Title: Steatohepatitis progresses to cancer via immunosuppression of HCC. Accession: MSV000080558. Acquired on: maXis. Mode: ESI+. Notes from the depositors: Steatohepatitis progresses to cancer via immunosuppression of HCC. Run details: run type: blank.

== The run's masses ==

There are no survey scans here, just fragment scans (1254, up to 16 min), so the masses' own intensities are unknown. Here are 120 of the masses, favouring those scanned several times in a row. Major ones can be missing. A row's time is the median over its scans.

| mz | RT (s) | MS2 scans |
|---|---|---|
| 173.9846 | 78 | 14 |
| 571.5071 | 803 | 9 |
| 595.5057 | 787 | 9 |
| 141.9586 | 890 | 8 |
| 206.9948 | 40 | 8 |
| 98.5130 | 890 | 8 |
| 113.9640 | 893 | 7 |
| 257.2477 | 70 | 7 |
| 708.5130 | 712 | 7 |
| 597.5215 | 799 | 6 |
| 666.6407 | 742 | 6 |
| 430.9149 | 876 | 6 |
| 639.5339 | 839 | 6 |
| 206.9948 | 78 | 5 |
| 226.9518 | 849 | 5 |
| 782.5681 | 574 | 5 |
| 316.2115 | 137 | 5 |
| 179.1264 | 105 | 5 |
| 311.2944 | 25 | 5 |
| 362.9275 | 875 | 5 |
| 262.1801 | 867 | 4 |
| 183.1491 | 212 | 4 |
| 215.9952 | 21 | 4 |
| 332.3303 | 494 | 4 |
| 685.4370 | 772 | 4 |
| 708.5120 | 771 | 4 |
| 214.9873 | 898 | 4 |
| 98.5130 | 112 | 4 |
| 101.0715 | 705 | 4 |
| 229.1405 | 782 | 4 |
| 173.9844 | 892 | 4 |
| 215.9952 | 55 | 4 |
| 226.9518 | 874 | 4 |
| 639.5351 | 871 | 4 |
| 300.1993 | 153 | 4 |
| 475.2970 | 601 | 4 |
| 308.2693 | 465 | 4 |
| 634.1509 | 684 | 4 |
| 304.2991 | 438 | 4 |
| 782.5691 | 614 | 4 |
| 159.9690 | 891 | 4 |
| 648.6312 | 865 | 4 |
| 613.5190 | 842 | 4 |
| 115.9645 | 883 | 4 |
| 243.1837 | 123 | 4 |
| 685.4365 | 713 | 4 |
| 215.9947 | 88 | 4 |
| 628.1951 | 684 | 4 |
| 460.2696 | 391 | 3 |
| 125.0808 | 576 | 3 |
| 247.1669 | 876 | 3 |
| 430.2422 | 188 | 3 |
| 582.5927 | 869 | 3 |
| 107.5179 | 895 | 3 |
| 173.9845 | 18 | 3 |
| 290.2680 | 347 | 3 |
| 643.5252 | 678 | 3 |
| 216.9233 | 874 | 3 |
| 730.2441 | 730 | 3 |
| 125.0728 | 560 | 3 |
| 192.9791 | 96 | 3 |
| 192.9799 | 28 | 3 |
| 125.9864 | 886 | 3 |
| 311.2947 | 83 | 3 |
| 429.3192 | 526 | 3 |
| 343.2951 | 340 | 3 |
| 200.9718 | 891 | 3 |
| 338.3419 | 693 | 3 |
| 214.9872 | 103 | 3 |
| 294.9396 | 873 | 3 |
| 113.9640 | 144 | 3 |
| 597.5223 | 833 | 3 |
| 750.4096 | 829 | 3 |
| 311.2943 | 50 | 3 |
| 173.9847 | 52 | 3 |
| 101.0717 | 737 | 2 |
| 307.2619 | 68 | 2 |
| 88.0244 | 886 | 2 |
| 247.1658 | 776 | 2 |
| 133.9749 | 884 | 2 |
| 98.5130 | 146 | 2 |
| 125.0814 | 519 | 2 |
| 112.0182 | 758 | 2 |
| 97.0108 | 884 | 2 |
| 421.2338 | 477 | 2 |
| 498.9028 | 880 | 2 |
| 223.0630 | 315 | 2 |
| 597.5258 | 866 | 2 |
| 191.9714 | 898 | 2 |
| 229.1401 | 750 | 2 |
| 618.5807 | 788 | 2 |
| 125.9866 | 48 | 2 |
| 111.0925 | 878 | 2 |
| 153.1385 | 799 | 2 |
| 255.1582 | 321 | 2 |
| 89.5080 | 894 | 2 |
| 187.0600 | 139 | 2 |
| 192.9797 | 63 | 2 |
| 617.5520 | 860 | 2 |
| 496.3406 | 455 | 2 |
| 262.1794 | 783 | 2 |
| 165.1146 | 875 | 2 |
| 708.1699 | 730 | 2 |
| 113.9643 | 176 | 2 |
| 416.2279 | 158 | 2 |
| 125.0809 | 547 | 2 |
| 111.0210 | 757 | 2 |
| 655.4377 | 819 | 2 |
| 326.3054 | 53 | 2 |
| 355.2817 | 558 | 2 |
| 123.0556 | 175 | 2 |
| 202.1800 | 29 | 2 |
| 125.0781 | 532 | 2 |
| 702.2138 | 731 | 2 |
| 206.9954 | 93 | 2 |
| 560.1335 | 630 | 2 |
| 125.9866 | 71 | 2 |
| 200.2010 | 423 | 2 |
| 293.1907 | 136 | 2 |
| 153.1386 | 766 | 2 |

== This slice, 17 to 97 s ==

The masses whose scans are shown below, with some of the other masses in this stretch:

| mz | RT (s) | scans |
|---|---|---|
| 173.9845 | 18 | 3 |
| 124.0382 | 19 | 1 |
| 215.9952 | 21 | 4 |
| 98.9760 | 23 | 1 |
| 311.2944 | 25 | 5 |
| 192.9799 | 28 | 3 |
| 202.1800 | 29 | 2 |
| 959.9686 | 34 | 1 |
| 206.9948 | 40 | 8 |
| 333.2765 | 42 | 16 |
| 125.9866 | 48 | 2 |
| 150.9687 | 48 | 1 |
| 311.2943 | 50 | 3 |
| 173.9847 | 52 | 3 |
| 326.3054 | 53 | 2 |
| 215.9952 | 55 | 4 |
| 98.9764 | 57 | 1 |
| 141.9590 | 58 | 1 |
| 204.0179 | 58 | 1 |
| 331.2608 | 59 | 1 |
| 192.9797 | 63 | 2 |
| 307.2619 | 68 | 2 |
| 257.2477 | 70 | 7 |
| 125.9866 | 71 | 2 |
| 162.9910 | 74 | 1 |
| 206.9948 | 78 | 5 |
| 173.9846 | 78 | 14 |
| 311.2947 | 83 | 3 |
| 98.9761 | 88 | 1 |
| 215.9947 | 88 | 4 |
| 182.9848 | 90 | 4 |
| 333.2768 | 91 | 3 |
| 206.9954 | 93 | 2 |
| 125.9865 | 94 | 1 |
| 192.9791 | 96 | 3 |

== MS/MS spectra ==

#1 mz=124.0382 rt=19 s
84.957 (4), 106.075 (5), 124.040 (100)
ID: Composition C6H6NO2+; not identified further. A better scan would help confirm this.

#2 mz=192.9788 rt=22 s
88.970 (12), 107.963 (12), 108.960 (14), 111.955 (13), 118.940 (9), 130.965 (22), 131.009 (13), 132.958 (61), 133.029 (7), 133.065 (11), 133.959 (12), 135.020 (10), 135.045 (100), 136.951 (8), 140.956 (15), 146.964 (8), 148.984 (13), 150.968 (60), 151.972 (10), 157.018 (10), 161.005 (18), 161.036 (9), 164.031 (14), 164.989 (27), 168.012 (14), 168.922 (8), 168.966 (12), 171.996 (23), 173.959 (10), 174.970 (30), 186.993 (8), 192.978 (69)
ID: Mass differences fit H2O to 174.970, C2H2O to 150.968, C2H4O2 to 132.958. No formula scored well. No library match.

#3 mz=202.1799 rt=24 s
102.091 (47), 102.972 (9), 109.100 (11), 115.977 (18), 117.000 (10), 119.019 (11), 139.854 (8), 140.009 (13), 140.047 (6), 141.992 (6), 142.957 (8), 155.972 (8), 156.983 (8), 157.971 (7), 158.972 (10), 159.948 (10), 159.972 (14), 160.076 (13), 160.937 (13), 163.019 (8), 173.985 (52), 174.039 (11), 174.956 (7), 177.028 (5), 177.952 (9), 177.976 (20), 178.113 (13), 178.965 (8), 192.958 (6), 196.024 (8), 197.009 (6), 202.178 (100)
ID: Assigned product ions: 109.100 C8H13+, 102.091 C5H12NO+. Best ion formula, uncertain: C11H24NO2+.

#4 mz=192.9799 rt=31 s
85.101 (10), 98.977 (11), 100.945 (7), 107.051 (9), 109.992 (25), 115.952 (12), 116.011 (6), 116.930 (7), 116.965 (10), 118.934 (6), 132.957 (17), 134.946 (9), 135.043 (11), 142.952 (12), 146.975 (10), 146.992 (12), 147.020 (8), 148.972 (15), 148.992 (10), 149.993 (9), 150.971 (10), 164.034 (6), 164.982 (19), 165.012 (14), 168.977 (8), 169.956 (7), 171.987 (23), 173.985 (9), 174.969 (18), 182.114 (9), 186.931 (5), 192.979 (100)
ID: Mass differences fit H2O to 174.969, C2H2O to 150.971, CH2O2 to 146.975. No formula scored well. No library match.

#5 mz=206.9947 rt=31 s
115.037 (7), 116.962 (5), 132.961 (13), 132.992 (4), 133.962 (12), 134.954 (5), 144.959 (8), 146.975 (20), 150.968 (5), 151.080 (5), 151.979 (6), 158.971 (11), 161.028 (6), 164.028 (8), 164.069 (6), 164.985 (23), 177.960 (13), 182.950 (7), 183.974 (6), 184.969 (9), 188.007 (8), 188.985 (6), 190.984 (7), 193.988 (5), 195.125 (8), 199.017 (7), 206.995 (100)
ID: Mass differences fit H2O to 188.985, C2H2O to 164.985. No formula scored well. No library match.

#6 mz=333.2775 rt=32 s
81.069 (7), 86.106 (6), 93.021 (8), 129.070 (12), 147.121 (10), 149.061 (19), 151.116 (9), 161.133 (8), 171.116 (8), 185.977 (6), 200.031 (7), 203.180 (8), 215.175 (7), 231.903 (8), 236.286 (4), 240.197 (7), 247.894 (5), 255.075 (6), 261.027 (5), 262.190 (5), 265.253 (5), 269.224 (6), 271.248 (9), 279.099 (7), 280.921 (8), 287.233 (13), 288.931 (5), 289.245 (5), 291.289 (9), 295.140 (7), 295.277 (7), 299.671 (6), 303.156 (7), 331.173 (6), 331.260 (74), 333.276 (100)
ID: Best ion formula, uncertain: C22H37O2+. A better scan would help confirm this.

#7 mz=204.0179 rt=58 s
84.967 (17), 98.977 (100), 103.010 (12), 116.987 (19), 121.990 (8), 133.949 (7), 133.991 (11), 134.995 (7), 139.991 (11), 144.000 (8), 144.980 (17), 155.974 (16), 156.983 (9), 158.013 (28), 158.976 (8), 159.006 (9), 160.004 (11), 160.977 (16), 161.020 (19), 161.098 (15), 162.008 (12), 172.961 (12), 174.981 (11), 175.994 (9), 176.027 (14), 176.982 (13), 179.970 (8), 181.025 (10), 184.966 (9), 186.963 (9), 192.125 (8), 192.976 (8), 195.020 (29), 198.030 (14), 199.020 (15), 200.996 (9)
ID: Mass differences fit C2H2O to 162.008, CH2O2 to 158.013. No formula scored well. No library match.

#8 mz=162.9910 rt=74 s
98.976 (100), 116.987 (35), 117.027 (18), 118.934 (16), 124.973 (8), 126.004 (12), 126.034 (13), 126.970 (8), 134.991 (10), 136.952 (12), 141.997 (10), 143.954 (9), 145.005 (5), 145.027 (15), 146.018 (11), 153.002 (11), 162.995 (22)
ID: Likely inorganic or metal-containing ion. A better scan would help confirm this. Confidence 0.78.

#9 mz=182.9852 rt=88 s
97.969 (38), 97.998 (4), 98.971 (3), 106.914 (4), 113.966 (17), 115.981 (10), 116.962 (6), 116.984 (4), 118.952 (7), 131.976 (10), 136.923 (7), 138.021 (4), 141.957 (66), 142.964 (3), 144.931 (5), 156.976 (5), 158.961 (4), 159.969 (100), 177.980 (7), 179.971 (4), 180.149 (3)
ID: Likely inorganic or metal-containing ion. Confidence 0.80.

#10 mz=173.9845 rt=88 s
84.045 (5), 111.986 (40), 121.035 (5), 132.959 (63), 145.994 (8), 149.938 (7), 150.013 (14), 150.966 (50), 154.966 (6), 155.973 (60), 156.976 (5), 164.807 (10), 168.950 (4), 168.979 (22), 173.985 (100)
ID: Likely inorganic or metal-containing ion. Confidence 0.80.

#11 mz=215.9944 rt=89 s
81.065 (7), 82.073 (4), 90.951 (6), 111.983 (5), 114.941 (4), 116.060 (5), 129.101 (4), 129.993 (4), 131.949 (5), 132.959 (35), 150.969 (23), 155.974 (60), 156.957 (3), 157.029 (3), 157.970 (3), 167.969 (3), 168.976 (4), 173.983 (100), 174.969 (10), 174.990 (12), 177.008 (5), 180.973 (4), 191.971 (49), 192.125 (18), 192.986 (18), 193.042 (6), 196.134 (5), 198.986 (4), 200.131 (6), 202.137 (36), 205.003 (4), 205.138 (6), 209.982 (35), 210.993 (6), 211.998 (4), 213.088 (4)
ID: Mass differences fit C2H2O to 173.983, C2H4O2 to 155.974. Fragment formulas: 173.983 C3H5NNaO4S+, 132.959 C3HO4S+. Best ion formula, uncertain: C5H7NNaO5S+. Confidence 0.51.

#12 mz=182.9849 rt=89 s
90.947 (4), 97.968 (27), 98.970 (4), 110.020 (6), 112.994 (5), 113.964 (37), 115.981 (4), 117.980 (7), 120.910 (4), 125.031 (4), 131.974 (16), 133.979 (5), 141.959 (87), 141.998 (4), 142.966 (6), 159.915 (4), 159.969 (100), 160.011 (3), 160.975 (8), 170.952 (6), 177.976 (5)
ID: Likely inorganic or metal-containing ion. Confidence 0.80.

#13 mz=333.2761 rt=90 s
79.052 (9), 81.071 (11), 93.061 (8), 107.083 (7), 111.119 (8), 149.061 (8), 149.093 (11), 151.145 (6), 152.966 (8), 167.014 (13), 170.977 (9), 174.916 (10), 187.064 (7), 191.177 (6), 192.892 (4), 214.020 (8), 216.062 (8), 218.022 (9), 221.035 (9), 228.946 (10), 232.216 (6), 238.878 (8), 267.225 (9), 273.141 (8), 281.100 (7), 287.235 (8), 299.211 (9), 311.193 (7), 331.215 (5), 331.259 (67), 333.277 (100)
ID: Mass differences fit C2H6O to 287.235. Composition C20H38NaO2+; not identified further. This ion alone may not settle the call.

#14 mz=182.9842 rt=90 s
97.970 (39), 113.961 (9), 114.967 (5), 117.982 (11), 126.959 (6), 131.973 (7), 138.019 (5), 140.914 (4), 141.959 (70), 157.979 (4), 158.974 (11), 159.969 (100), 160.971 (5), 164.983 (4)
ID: Likely inorganic or metal-containing ion. Confidence 0.80.

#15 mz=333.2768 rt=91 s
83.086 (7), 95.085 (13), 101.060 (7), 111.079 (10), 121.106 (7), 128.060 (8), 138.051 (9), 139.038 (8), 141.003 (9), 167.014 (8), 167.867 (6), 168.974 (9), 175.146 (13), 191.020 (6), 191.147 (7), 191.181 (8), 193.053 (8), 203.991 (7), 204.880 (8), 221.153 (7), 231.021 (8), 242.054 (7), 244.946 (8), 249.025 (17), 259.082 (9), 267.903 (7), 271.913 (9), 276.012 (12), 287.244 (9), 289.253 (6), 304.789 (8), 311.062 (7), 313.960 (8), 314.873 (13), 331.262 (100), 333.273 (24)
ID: Composition C20H38NaO2+; not identified further. This ion alone may not settle the call.

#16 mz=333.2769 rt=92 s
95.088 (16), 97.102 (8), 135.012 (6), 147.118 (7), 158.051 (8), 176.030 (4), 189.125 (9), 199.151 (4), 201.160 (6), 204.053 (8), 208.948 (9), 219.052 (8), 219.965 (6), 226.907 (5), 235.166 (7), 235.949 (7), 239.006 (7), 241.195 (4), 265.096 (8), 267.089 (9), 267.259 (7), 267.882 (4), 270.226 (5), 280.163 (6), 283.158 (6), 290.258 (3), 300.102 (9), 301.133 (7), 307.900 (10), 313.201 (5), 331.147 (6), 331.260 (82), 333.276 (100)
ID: Composition C20H38NaO2+; not identified further. This ion alone may not settle the call.

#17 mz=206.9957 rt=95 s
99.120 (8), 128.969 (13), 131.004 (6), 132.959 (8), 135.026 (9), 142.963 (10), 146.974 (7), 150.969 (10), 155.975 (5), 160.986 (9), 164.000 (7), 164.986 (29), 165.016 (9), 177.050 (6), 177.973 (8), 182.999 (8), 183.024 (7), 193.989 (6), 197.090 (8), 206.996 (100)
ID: Mass differences fit C2H2O to 164.986, C2H4O2 to 146.974. No formula scored well. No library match.

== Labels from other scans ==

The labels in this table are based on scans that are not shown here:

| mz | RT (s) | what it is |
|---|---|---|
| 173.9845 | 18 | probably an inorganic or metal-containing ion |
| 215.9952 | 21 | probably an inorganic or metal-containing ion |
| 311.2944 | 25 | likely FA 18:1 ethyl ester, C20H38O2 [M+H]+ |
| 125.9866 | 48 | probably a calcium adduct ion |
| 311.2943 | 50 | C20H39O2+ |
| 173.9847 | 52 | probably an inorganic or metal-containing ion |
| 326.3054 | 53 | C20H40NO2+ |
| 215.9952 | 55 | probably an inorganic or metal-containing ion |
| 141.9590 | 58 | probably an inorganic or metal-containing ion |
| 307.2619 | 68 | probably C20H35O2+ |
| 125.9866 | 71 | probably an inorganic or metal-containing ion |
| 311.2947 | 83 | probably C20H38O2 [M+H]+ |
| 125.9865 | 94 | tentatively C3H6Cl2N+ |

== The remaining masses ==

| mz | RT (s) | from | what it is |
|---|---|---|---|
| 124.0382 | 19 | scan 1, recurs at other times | probably C6H6NO2+ (perhaps background, or a peak's tail) |
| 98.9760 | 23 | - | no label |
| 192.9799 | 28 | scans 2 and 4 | no label |
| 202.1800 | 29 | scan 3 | tentatively C11H24NO2+ |
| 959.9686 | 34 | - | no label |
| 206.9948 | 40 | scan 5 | no label |
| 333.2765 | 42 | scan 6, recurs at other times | tentatively C22H37O2+ (perhaps background, or a peak's tail) |
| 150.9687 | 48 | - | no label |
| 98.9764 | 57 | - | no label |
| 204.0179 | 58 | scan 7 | no label |
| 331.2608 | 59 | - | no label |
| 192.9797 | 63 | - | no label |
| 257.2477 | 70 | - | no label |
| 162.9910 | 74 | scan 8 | probably an inorganic or metal-containing ion |
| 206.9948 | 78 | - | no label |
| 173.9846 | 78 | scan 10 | probably an inorganic or metal-containing ion |
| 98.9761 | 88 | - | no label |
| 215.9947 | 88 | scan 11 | tentatively C5H7NNaO5S+ |
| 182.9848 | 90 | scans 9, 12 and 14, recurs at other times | probably an inorganic or metal-containing ion (perhaps background, or a peak's tail) |
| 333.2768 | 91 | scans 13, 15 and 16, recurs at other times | probably C20H38NaO2+ (perhaps background, or a peak's tail) |
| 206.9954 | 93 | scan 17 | no label |
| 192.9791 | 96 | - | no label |